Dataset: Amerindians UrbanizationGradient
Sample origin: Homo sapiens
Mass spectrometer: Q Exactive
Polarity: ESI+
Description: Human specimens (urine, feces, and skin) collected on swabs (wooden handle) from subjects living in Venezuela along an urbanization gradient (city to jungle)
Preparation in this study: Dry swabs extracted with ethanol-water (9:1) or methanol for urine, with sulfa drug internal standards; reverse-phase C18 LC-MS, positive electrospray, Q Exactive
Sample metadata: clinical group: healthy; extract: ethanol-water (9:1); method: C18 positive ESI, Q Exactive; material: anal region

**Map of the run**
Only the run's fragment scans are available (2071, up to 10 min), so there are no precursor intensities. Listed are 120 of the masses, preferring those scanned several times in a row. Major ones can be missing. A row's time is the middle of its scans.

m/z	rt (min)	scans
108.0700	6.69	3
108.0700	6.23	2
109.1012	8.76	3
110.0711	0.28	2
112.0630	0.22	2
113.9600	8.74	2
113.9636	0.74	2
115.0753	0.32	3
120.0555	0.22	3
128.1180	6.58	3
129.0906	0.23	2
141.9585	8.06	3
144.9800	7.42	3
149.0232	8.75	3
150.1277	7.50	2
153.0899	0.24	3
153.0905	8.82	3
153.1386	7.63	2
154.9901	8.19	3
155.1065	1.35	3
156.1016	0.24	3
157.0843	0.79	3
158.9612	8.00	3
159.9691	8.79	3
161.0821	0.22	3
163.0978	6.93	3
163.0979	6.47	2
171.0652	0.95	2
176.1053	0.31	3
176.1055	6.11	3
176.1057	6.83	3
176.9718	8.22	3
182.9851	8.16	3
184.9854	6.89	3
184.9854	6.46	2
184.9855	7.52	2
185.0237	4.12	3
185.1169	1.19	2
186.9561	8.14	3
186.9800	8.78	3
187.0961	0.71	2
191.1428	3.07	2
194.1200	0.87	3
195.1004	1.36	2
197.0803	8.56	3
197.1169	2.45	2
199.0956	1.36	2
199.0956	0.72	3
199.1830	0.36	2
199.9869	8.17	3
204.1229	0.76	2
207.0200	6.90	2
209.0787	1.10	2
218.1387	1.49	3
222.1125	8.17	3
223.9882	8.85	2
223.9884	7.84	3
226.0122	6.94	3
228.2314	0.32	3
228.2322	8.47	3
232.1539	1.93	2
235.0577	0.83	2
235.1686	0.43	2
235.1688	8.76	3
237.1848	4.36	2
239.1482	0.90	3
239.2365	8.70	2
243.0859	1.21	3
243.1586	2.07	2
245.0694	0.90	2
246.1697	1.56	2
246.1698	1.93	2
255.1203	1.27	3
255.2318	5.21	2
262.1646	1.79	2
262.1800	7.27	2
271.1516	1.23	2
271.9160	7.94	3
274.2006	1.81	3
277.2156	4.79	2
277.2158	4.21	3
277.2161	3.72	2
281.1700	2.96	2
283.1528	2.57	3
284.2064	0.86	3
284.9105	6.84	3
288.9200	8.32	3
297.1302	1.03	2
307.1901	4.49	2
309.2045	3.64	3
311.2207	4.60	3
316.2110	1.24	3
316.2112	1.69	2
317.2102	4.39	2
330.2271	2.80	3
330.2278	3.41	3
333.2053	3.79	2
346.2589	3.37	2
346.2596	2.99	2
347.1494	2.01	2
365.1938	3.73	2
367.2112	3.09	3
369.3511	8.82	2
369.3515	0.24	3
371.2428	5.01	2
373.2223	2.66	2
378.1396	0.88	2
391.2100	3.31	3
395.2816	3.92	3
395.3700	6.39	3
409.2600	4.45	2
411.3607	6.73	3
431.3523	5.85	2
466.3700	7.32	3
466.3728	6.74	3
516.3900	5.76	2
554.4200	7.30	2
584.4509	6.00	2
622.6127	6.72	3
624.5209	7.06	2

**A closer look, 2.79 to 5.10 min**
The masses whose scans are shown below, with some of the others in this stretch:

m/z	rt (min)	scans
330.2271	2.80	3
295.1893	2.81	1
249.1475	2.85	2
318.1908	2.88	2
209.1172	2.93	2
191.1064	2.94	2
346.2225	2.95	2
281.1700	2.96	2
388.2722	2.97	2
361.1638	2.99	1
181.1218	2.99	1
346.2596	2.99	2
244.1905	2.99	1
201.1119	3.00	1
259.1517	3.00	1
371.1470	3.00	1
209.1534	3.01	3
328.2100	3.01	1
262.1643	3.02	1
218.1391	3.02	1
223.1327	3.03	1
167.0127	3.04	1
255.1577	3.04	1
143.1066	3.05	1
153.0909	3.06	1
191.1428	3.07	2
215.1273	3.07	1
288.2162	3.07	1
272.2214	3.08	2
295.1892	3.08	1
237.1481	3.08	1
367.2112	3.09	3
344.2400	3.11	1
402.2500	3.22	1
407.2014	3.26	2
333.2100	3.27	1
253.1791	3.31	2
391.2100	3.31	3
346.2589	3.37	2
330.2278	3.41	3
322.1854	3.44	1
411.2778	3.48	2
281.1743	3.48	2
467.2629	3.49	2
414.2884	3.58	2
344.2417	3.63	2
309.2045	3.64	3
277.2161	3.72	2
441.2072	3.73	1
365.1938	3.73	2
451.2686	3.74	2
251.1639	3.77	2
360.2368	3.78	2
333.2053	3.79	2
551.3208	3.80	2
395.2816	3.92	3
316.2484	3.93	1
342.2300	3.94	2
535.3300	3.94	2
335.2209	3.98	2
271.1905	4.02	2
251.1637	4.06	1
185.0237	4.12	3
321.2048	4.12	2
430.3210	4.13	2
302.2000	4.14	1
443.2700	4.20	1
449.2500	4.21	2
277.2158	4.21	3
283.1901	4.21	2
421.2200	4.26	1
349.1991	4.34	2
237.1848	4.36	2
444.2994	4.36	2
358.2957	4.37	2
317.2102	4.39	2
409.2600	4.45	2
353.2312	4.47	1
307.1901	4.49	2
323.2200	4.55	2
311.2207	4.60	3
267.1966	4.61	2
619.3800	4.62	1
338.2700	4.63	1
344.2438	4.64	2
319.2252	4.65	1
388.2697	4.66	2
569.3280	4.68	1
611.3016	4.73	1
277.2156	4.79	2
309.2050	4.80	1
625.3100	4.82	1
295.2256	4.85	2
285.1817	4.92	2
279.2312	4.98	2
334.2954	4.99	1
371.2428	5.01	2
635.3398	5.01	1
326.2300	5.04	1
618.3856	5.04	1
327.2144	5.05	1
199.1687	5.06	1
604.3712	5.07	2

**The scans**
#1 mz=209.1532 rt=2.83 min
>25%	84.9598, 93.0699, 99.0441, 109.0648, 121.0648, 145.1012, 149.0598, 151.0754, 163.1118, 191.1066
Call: Ion formula C13H21O2+; adduct and structure open. (p = 1.00).
Annotated peaks: 163.1118 C11H15O+ (C2H6O lost) | 151.0754 C9H11O2+ (C4H10 lost) | 145.1012 C11H13+ | 121.0648 C8H9O+ (C5H12O lost) | 109.0648 C7H9O+ | 99.0441 C5H7O2+ | 93.0699 C7H9+

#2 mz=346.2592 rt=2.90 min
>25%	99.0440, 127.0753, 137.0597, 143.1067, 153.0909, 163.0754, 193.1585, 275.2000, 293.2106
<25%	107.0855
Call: C18H36NO5+; most likely C18H32O5 as [M+NH4]+. No structure assigned. (p = 0.88).
Annotated peaks: 293.2106 C18H29O3+ (2 H2O + NH3 lost) | 275.2000 C18H27O2+ | 163.0754 C10H11O2+ | 153.0909 C9H13O2+ | 143.1067 C8H15O2+ | 137.0597 C8H9O2+ | 127.0753 C7H11O2+ | 107.0855 C8H11+ | 99.0440 C5H7O2+

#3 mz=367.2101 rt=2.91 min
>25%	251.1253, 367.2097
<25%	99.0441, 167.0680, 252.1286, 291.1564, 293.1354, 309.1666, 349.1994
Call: C18H32NaO6+; most likely C18H32O6 as [M+Na]+. No structure assigned. (p = 0.87).
Annotated peaks: 367.2097 C18H32NaO6+ (precursor) | 349.1994 C18H30NaO5+ (H2O lost) | 309.1666 C15H26NaO5+ (C3H6O lost) | 293.1354 C14H22NaO5+ (C4H10O lost) | 291.1564 C15H24NaO4+ (C3H8O2 lost) | 251.1253 C12H20NaO4+ | 167.0680 C7H12NaO3+ | 99.0441 C5H7O2+

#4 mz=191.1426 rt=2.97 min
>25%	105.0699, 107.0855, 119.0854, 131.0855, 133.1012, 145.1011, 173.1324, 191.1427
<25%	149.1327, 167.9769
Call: Ion formula C13H19O+; adduct and structure open. Possibly formed in the source. (p = 1.00).
Annotated peaks: 191.1427 C13H19O+ (precursor) | 173.1324 C13H17+ (H2O lost) | 149.1327 C11H17+ (C2H2O lost) | 145.1011 C11H13+ (C2H6O lost) | 131.0855 C10H11+ (C3H8O lost) | 119.0854 C9H11+ (C4H8O lost) | 107.0855 C8H11+ (C5H8O lost) | 105.0699 C8H9+ (C5H10O lost)

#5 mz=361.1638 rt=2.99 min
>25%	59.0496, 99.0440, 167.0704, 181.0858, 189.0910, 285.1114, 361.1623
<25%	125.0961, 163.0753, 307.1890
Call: Ion formula C20H25O6+; adduct and structure open. (p = 1.00).
Annotated peaks: 361.1623 C20H25O6+ (precursor) | 285.1114 C17H17O4+ (C3H8O2 lost) | 189.0910 C12H13O2+ | 181.0858 C10H13O3+ | 167.0704 C9H11O3+ | 163.0753 C10H11O2+ | 99.0440 C5H7O2+ | 59.0496 C3H7O+

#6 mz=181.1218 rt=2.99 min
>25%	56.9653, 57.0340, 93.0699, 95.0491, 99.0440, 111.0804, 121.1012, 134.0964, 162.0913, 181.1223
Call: Ion formula C11H17O2+; adduct and structure open. (p = 0.99).
Annotated peaks: 181.1223 C11H17O2+ (precursor) | 111.0804 C7H11O+ (C4H6O lost) | 99.0440 C5H7O2+ (C6H10 lost) | 95.0491 C6H7O+ (C5H10O lost) | 93.0699 C7H9+ (C4H8O2 lost) | 57.0340 C3H5O+

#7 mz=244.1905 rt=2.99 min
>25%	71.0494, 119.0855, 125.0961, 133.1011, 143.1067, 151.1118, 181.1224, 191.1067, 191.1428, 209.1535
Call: C13H26NO3+; most likely C13H22O3 as [M+NH4]+. No structure assigned. (p = 0.91).
Annotated peaks: 209.1535 C13H21O2+ (H2O + NH3 lost) | 191.1428 C13H19O+ (2 H2O + NH3 lost) | 181.1224 C11H17O2+ | 151.1118 C10H15O+ | 143.1067 C8H15O2+ | 119.0855 C9H11+ | 71.0494 C4H7O+

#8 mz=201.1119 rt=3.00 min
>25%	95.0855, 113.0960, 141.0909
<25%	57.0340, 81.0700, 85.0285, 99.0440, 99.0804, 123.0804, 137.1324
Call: C10H17O4+; most likely C10H16O4 as [M+H]+. No structure assigned. (p = 0.87).
Annotated peaks: 141.0909 C8H13O2+ (C2H4O2 lost) | 113.0960 C7H13O+ (C3H4O3 lost) | 99.0804 C6H11O+ | 99.0440 C5H7O2+ | 95.0855 C7H11+ | 85.0285 C4H5O2+ | 81.0700 C6H9+ | 57.0340 C3H5O+

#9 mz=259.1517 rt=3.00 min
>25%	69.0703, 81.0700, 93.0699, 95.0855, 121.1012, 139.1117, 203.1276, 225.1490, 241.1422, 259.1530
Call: Best ion formula, uncertain: C13H23O5+. (p = 0.71).
Annotated peaks: 259.1530 C13H23O5+ (precursor) | 241.1422 C13H21O4+ (H2O lost) | 203.1276 C10H19O4+ (C3H4O lost) | 139.1117 C9H15O+ | 95.0855 C7H11+ | 93.0699 C7H9+ | 81.0700 C6H9+ | 69.0703 C5H9+

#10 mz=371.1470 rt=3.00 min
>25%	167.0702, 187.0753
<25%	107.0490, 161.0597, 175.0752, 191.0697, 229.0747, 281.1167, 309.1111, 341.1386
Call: Best ion formula, uncertain: C21H23O6+. (p = 0.88).
Structure candidates for C21H24O7 [M+H-H2O]+, most likely first: 20% Simulanol, COc1cc(C2Oc3c(OC)cc(C=CCO)cc3C2CO)cc(OC)c1O | 80% other
Annotated peaks: 341.1386 C20H21O5+ (CH2O lost) | 309.1111 C19H17O4+ (C2H6O2 lost) | 281.1167 C18H17O3+ (C3H6O3 lost) | 191.0697 C11H11O3+ | 187.0753 C12H11O2+ | 175.0752 C11H11O2+ | 167.0702 C9H11O3+ | 161.0597 C10H9O2+ | 107.0490 C7H7O+

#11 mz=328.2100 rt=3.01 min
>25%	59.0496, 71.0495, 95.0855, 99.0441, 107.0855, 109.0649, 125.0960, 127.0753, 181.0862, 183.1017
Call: Ion formula C17H30NO5+; adduct and structure open. This ion alone may not settle the call. (p = 0.92).
Annotated peaks: 183.1017 C10H15O3+ | 181.0862 C10H13O3+ | 127.0753 C7H11O2+ | 109.0649 C7H9O+ | 107.0855 C8H11+ | 99.0441 C5H7O2+ | 95.0855 C7H11+ | 71.0495 C4H7O+ | 59.0496 C3H7O+

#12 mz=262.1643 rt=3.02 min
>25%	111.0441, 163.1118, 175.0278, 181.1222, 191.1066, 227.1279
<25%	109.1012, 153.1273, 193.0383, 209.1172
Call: C12H24NO5+; most likely C12H20O5 as [M+NH4]+. No structure assigned. (p = 0.97).
Annotated peaks: 227.1279 C12H19O4+ (H2O + NH3 lost) | 209.1172 C12H17O3+ (2 H2O + NH3 lost) | 191.1066 C12H15O2+ | 181.1222 C11H17O2+ | 163.1118 C11H15O+ | 153.1273 C10H17O+ | 111.0441 C6H7O2+ | 109.1012 C8H13+

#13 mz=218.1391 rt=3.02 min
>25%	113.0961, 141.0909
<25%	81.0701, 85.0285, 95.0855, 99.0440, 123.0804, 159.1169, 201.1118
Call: Elutes with scan 8, and together they fit one molecule, C10H16O4, as [M+H]+ there and [M+NH4]+ here. So this ion is probably C10H20NO4+.
Annotated peaks: 201.1118 C10H17O4+ (NH3 lost) | 141.0909 C8H13O2+ (C2H7NO2 lost) | 113.0961 C7H13O+ | 99.0440 C5H7O2+ | 95.0855 C7H11+ | 85.0285 C4H5O2+ | 81.0701 C6H9+

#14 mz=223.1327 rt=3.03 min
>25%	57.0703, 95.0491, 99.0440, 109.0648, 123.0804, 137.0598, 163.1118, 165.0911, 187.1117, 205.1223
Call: Ion formula C13H19O3+; adduct and structure open. (p = 1.00).
Annotated peaks: 205.1223 C13H17O2+ (H2O lost) | 187.1117 C13H15O+ (2 H2O lost) | 165.0911 C10H13O2+ (C3H6O lost) | 163.1118 C11H15O+ (C2H4O2 lost) | 137.0598 C8H9O2+ (C5H10O lost) | 109.0648 C7H9O+ | 99.0440 C5H7O2+ | 95.0491 C6H7O+ | 57.0703 C4H9+

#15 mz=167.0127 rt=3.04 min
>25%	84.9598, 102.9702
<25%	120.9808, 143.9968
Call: Reads as inorganic or metal-containing ion. (p = 0.80)

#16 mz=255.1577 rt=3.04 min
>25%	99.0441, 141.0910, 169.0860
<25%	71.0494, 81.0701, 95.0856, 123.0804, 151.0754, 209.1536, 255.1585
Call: Ion formula C14H23O4+; adduct and structure open. (p = 0.98).
Annotated peaks: 255.1585 C14H23O4+ (precursor) | 209.1536 C13H21O2+ (CH2O2 lost) | 169.0860 C9H13O3+ (C5H10O lost) | 151.0754 C9H11O2+ | 141.0910 C8H13O2+ | 99.0441 C5H7O2+ | 95.0856 C7H11+ | 81.0701 C6H9+ | 71.0494 C4H7O+

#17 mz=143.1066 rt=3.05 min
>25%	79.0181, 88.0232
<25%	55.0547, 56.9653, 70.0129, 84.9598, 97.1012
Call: C8H15O2+; most likely C8H14O2 as [M+H]+. No structure assigned. Some main peaks are unassigned, so the spectrum may be mixed.

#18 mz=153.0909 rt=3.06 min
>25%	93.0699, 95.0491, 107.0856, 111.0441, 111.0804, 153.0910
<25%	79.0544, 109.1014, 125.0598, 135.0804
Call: Ion formula C9H13O2+; adduct and structure open. (p = 1.00).
Annotated peaks: 153.0910 C9H13O2+ (precursor) | 135.0804 C9H11O+ (H2O lost) | 125.0598 C7H9O2+ (C2H4 lost) | 111.0804 C7H11O+ (C2H2O lost) | 111.0441 C6H7O2+ (C3H6 lost) | 109.1014 C8H13+ (CO2 lost) | 107.0856 C8H11+ (CH2O2 lost) | 95.0491 C6H7O+ (C3H6O lost) | 93.0699 C7H9+ (C2H4O2 lost) | 79.0544 C6H7+ (C3H6O2 lost)

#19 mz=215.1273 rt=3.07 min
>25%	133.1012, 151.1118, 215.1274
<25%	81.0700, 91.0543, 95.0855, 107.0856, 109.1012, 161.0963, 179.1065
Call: Tentatively the lipid FA 11:2;O2 (C11H18O4, [M+H]+). (p = 0.63).
Annotated peaks: 215.1274 C11H19O4+ (precursor) | 179.1065 C11H15O2+ (2 H2O lost) | 161.0963 C11H13O+ (3 H2O lost) | 151.1118 C10H15O+ (CH2O2 + H2O lost) | 109.1012 C8H13+ | 107.0856 C8H11+ | 95.0855 C7H11+ | 91.0543 C7H7+ | 81.0700 C6H9+

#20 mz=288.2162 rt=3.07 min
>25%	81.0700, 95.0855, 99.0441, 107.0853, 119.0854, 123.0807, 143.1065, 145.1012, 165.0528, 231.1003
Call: C15H30NO4+; most likely C15H26O4 as [M+NH4]+. No structure assigned. (p = 0.97).
Annotated peaks: 145.1012 C11H13+ | 143.1065 C8H15O2+ | 119.0854 C9H11+ | 107.0853 C8H11+ | 99.0441 C5H7O2+ | 95.0855 C7H11+ | 81.0700 C6H9+

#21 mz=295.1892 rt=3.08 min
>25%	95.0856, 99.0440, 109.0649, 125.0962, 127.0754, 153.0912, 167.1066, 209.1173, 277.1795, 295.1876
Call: Ion formula C17H27O4+; adduct and structure open. (p = 1.00).
Annotated peaks: 295.1876 C17H27O4+ (precursor) | 277.1795 C17H25O3+ (H2O lost) | 209.1173 C12H17O3+ (C5H10O lost) | 167.1066 C10H15O2+ | 153.0912 C9H13O2+ | 127.0754 C7H11O2+ | 109.0649 C7H9O+ | 99.0440 C5H7O2+ | 95.0856 C7H11+

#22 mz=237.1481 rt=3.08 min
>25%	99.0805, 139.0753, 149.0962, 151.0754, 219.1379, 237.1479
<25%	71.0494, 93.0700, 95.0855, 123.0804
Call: Ion formula C14H21O3+; adduct and structure open. (p = 1.00).
Annotated peaks: 237.1479 C14H21O3+ (precursor) | 219.1379 C14H19O2+ (H2O lost) | 151.0754 C9H11O2+ (C5H10O lost) | 149.0962 C10H13O+ (C4H8O2 lost) | 139.0753 C8H11O2+ (C6H10O lost) | 99.0805 C6H11O+ | 95.0855 C7H11+ | 93.0700 C7H9+ | 71.0494 C4H7O+

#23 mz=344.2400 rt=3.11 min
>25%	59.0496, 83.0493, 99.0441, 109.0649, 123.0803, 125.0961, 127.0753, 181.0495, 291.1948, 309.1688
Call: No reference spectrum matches. Formula: undetermined. Small ions: 109.0649 C7H9O+, 83.0493 C5H7O+, 59.0496 C3H7O+.

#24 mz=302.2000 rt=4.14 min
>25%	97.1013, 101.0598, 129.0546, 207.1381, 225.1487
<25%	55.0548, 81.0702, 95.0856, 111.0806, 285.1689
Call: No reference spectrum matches. Formula: undetermined. Small ions: 111.0806 C7H11O+, 101.0598 C5H9O2+, 97.1013 C7H13+, 95.0856 C7H11+, 81.0702 C6H9+, 55.0548 C4H7+.

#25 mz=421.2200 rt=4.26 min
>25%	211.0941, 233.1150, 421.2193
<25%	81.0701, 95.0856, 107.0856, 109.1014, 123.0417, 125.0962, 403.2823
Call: C21H34NaO7+; most likely C21H34O7 as [M+Na]+. No structure assigned. (p = 0.92).
Annotated peaks: 421.2193 C21H34NaO7+ (precursor) | 233.1150 C12H18NaO3+ | 211.0941 C9H16NaO4+ | 123.0417 C5H8NaO2+ | 109.1014 C8H13+ | 107.0856 C8H11+ | 95.0856 C7H11+ | 81.0701 C6H9+

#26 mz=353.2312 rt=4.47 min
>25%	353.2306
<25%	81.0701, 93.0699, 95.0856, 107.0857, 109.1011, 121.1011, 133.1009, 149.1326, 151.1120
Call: Ion formula C20H33O5+; adduct and structure open. (p = 0.98).
Annotated peaks: 353.2306 C20H33O5+ (precursor) | 151.1120 C10H15O+ | 149.1326 C11H17+ | 109.1011 C8H13+ | 107.0857 C8H11+ | 95.0856 C7H11+ | 93.0699 C7H9+ | 81.0701 C6H9+

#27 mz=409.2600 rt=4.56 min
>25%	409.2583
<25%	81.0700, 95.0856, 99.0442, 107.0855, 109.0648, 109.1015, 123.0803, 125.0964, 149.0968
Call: Formula C23H36O6 ([M+H]+), rings plus double bonds: 6. No structure assigned.
Annotated peaks: 409.2583 C23H37O6+ (precursor) | 149.0968 C10H13O+ | 109.1015 C8H13+ | 109.0648 C7H9O+ | 107.0855 C8H11+ | 99.0442 C5H7O2+ | 95.0856 C7H11+ | 81.0700 C6H9+

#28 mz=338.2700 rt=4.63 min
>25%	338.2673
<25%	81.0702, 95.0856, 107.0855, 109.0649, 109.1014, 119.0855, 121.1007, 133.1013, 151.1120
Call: C20H36NO3+; most likely C20H32O3 as [M+NH4]+. No structure assigned. (p = 0.97).
Structure candidates for C20H32O3 [M+NH4]+, most likely first: 4% 12,15-Epoxy-13,14-dimethyloctadeca-12,14,16-trienoic acid, CC=Cc1oc(CCCCCCCCCCC(=O)O)c(C)c1C | 4% CC1(O)CC23CCC4C(C)(C(=O)O)CCCC4(C)C2CCC1C3 | 4% CC1=CC(=O)CC2C1(C)CCC(C)C2(C)CCC(C)CC(=O)O | 88% other
Annotated peaks: 338.2673 C20H36NO3+ (precursor) | 151.1120 C10H15O+ | 119.0855 C9H11+ | 109.1014 C8H13+ | 109.0649 C7H9O+ | 107.0855 C8H11+ | 95.0856 C7H11+ | 81.0702 C6H9+

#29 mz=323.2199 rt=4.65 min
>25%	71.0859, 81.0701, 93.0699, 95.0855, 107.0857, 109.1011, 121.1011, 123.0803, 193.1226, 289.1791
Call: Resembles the [M+H-H2O]+ spectrum of FA 18:3;O2 (m/z 293.2111); the precursor differs by +CH2O. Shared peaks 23, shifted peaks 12. Ion formula C19H31O4+. The formula is firmer than the structure.
Annotated peaks: 193.1226 C12H17O2+ | 109.1011 C8H13+ | 107.0857 C8H11+ | 95.0855 C7H11+ | 93.0699 C7H9+ | 81.0701 C6H9+

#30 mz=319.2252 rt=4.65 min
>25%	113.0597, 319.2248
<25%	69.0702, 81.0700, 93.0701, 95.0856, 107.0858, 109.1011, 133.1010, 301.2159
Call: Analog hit: FA 18:3;O2 | [M+H-H2O]+ | delta +26.0157 | +C2H2. 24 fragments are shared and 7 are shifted. That gives C20H31O3+. The link is tentative.
Annotated peaks: 319.2248 C20H31O3+ (precursor) | 301.2159 C20H29O2+ (H2O lost) | 109.1011 C8H13+ | 107.0858 C8H11+ | 95.0856 C7H11+ | 93.0701 C7H9+ | 81.0700 C6H9+ | 69.0702 C5H9+

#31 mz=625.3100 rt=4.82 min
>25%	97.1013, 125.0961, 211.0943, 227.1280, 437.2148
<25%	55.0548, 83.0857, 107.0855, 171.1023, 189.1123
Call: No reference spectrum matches. Formula: undetermined. Small ions: 171.1023 C9H15O3+, 107.0855 C8H11+, 97.1013 C7H13+, 83.0857 C6H11+, 55.0548 C4H7+.

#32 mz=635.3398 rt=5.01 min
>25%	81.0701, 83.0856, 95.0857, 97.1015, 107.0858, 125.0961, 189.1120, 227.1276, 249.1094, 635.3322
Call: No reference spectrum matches. Ranked ion formulas (unconfirmed): C32H52NaO11+, score 0.21. Small ions: 107.0858 C8H11+, 97.1015 C7H13+, 95.0857 C7H11+, 83.0856 C6H11+, 81.0701 C6H9+.

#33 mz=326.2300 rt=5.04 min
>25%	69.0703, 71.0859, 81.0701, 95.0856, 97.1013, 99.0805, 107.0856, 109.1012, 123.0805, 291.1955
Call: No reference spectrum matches. Formula: undetermined. Small ions: 109.1012 C8H13+, 107.0856 C8H11+, 99.0805 C6H11O+, 97.1013 C7H13+, 95.0856 C7H11+, 81.0701 C6H9+, 71.0859 C5H11+, 69.0703 C5H9+.

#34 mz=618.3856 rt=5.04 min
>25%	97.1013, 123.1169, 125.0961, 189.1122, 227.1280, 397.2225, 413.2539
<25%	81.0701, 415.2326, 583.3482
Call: Best ion formula, uncertain: C31H56NO11+.
Annotated peaks: 583.3482 C31H51O10+ (H2O + NH3 lost) | 415.2326 C21H35O8+ | 413.2539 C22H37O7+ | 397.2225 C21H33O7+ | 227.1280 C12H19O4+ | 189.1122 C9H17O4+ | 123.1169 C9H15+ | 97.1013 C7H13+ | 81.0701 C6H9+

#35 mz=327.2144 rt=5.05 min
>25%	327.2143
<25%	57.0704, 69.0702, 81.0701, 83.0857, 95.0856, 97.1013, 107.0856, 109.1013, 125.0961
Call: Best ion formula, uncertain: C16H32NaO5+. (p = 0.78).
Annotated peaks: 327.2143 C16H32NaO5+ (precursor) | 109.1013 C8H13+ | 107.0856 C8H11+ | 97.1013 C7H13+ | 95.0856 C7H11+ | 83.0857 C6H11+ | 81.0701 C6H9+ | 69.0702 C5H9+ | 57.0704 C4H9+

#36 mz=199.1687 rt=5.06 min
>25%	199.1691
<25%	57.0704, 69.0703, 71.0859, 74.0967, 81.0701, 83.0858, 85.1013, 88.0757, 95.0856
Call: C12H23O2+; most likely C12H22O2 as [M+H]+. No structure assigned. (p = 0.75).
Annotated peaks: 199.1691 C12H23O2+ (precursor) | 95.0856 C7H11+ | 85.1013 C6H13+ | 83.0858 C6H11+ | 81.0701 C6H9+ | 71.0859 C5H11+ | 69.0703 C5H9+ | 57.0704 C4H9+

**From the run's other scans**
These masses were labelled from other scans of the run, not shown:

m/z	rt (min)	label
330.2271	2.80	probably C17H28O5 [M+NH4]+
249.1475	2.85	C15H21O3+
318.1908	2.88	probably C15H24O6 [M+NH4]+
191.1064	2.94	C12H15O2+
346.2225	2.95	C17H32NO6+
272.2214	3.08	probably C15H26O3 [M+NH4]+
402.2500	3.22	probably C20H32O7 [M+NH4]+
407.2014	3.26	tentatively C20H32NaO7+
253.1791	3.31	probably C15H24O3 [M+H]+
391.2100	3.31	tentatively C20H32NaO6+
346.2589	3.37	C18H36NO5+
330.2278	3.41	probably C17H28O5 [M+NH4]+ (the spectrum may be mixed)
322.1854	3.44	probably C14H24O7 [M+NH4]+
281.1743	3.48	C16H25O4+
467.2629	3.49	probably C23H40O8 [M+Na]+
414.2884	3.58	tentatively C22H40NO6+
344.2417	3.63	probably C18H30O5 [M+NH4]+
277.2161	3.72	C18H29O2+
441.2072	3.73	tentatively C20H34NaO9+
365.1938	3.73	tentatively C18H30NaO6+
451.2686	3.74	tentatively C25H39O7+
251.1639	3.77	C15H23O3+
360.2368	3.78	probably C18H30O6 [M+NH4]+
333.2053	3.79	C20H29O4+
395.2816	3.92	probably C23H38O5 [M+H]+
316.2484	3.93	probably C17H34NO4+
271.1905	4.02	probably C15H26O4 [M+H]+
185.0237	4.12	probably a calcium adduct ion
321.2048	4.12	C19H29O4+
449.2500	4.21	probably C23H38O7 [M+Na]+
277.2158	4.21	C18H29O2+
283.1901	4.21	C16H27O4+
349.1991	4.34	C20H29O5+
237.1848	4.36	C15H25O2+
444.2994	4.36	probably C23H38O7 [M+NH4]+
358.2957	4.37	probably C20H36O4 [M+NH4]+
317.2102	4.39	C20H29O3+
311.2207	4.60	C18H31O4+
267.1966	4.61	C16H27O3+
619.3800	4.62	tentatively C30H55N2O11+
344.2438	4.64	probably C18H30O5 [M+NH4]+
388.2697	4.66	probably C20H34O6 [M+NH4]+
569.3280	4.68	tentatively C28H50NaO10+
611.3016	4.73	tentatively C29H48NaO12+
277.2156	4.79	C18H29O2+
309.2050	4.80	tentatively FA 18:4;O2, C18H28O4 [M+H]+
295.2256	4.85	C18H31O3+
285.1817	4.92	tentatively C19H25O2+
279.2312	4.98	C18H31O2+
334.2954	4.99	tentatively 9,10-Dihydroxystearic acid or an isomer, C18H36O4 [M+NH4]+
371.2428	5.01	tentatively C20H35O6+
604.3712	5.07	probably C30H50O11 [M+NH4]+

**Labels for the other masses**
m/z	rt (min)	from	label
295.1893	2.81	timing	probably [M+H-H2O]+ of the molecule that gives 330.2271 (C17H28O5)
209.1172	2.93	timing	probably [M+H-2H2O]+ of the molecule that gives 262.1643 (C12H20O5)
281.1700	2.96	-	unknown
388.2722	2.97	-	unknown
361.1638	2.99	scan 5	C20H25O6+
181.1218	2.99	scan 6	C11H17O2+
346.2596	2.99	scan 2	probably C18H32O5 [M+NH4]+
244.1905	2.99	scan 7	probably C13H22O3 [M+NH4]+
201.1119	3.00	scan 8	probably C10H16O4 [M+H]+
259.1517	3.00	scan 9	tentatively C13H23O5+
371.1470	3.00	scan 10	tentatively C21H23O6+
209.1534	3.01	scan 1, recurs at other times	C13H21O2+ (perhaps background, or a peak's tail)
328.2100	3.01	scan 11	probably C17H30NO5+
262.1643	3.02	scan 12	probably C12H20O5 [M+NH4]+
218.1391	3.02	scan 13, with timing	probably [M+NH4]+ of the molecule that gives 201.1119 (C10H16O4)
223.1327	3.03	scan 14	C13H19O3+
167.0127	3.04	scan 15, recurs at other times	probably an inorganic or metal-containing ion (perhaps background, or a peak's tail)
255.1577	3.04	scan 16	C14H23O4+
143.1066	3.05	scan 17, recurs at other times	probably C8H14O2 [M+H]+ (the spectrum may be mixed) (perhaps background, or a peak's tail)
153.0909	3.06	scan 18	C9H13O2+
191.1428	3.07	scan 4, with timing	probably [M+H-2H2O]+ of the molecule that gives 244.1905 (C13H22O3)
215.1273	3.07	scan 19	tentatively FA 11:2;O2, C11H18O4 [M+H]+
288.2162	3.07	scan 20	probably C15H26O4 [M+NH4]+
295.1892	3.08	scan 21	C17H27O4+
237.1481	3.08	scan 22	C14H21O3+
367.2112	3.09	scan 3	probably C18H32O6 [M+Na]+
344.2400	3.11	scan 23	unknown
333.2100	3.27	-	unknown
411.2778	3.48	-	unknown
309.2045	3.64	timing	probably [M+H-H2O]+ of the molecule that gives 344.2417 (C18H30O5)
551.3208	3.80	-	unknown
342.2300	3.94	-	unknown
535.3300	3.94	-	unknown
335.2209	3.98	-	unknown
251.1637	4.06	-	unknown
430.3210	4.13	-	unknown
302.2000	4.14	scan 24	unknown
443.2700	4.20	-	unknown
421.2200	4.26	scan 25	probably C21H34O7 [M+Na]+
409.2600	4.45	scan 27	probably C23H36O6 [M+H]+
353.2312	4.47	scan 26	C20H33O5+
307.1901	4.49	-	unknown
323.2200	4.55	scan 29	C19H31O4+
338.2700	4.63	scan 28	probably C20H32O3 [M+NH4]+
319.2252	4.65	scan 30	C20H31O3+
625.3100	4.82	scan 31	unknown
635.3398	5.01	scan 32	unknown
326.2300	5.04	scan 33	unknown
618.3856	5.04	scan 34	tentatively C31H56NO11+
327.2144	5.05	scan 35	tentatively C16H32NaO5+
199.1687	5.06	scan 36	probably C12H22O2 [M+H]+

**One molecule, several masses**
- At 2.80 min, 2 masses probably come from one molecule, C17H28O5: 330.2271 [M+NH4]+ and 295.1893 [M+H-H2O]+.
- At 2.99 min, 2 masses probably come from one molecule, C13H22O3: 244.1905 [M+NH4]+ and 191.1428 [M+H-2H2O]+.
- At 3.00 min, 2 masses probably come from one molecule, C10H16O4: 201.1119 [M+H]+ and 218.1391 [M+NH4]+.
- At 3.02 min, 2 masses probably come from one molecule, C12H20O5: 262.1643 [M+NH4]+ and 209.1172 [M+H-2H2O]+.
- At 3.63 min, 2 masses probably come from one molecule, C18H30O5: 344.2417 [M+NH4]+ and 309.2045 [M+H-H2O]+.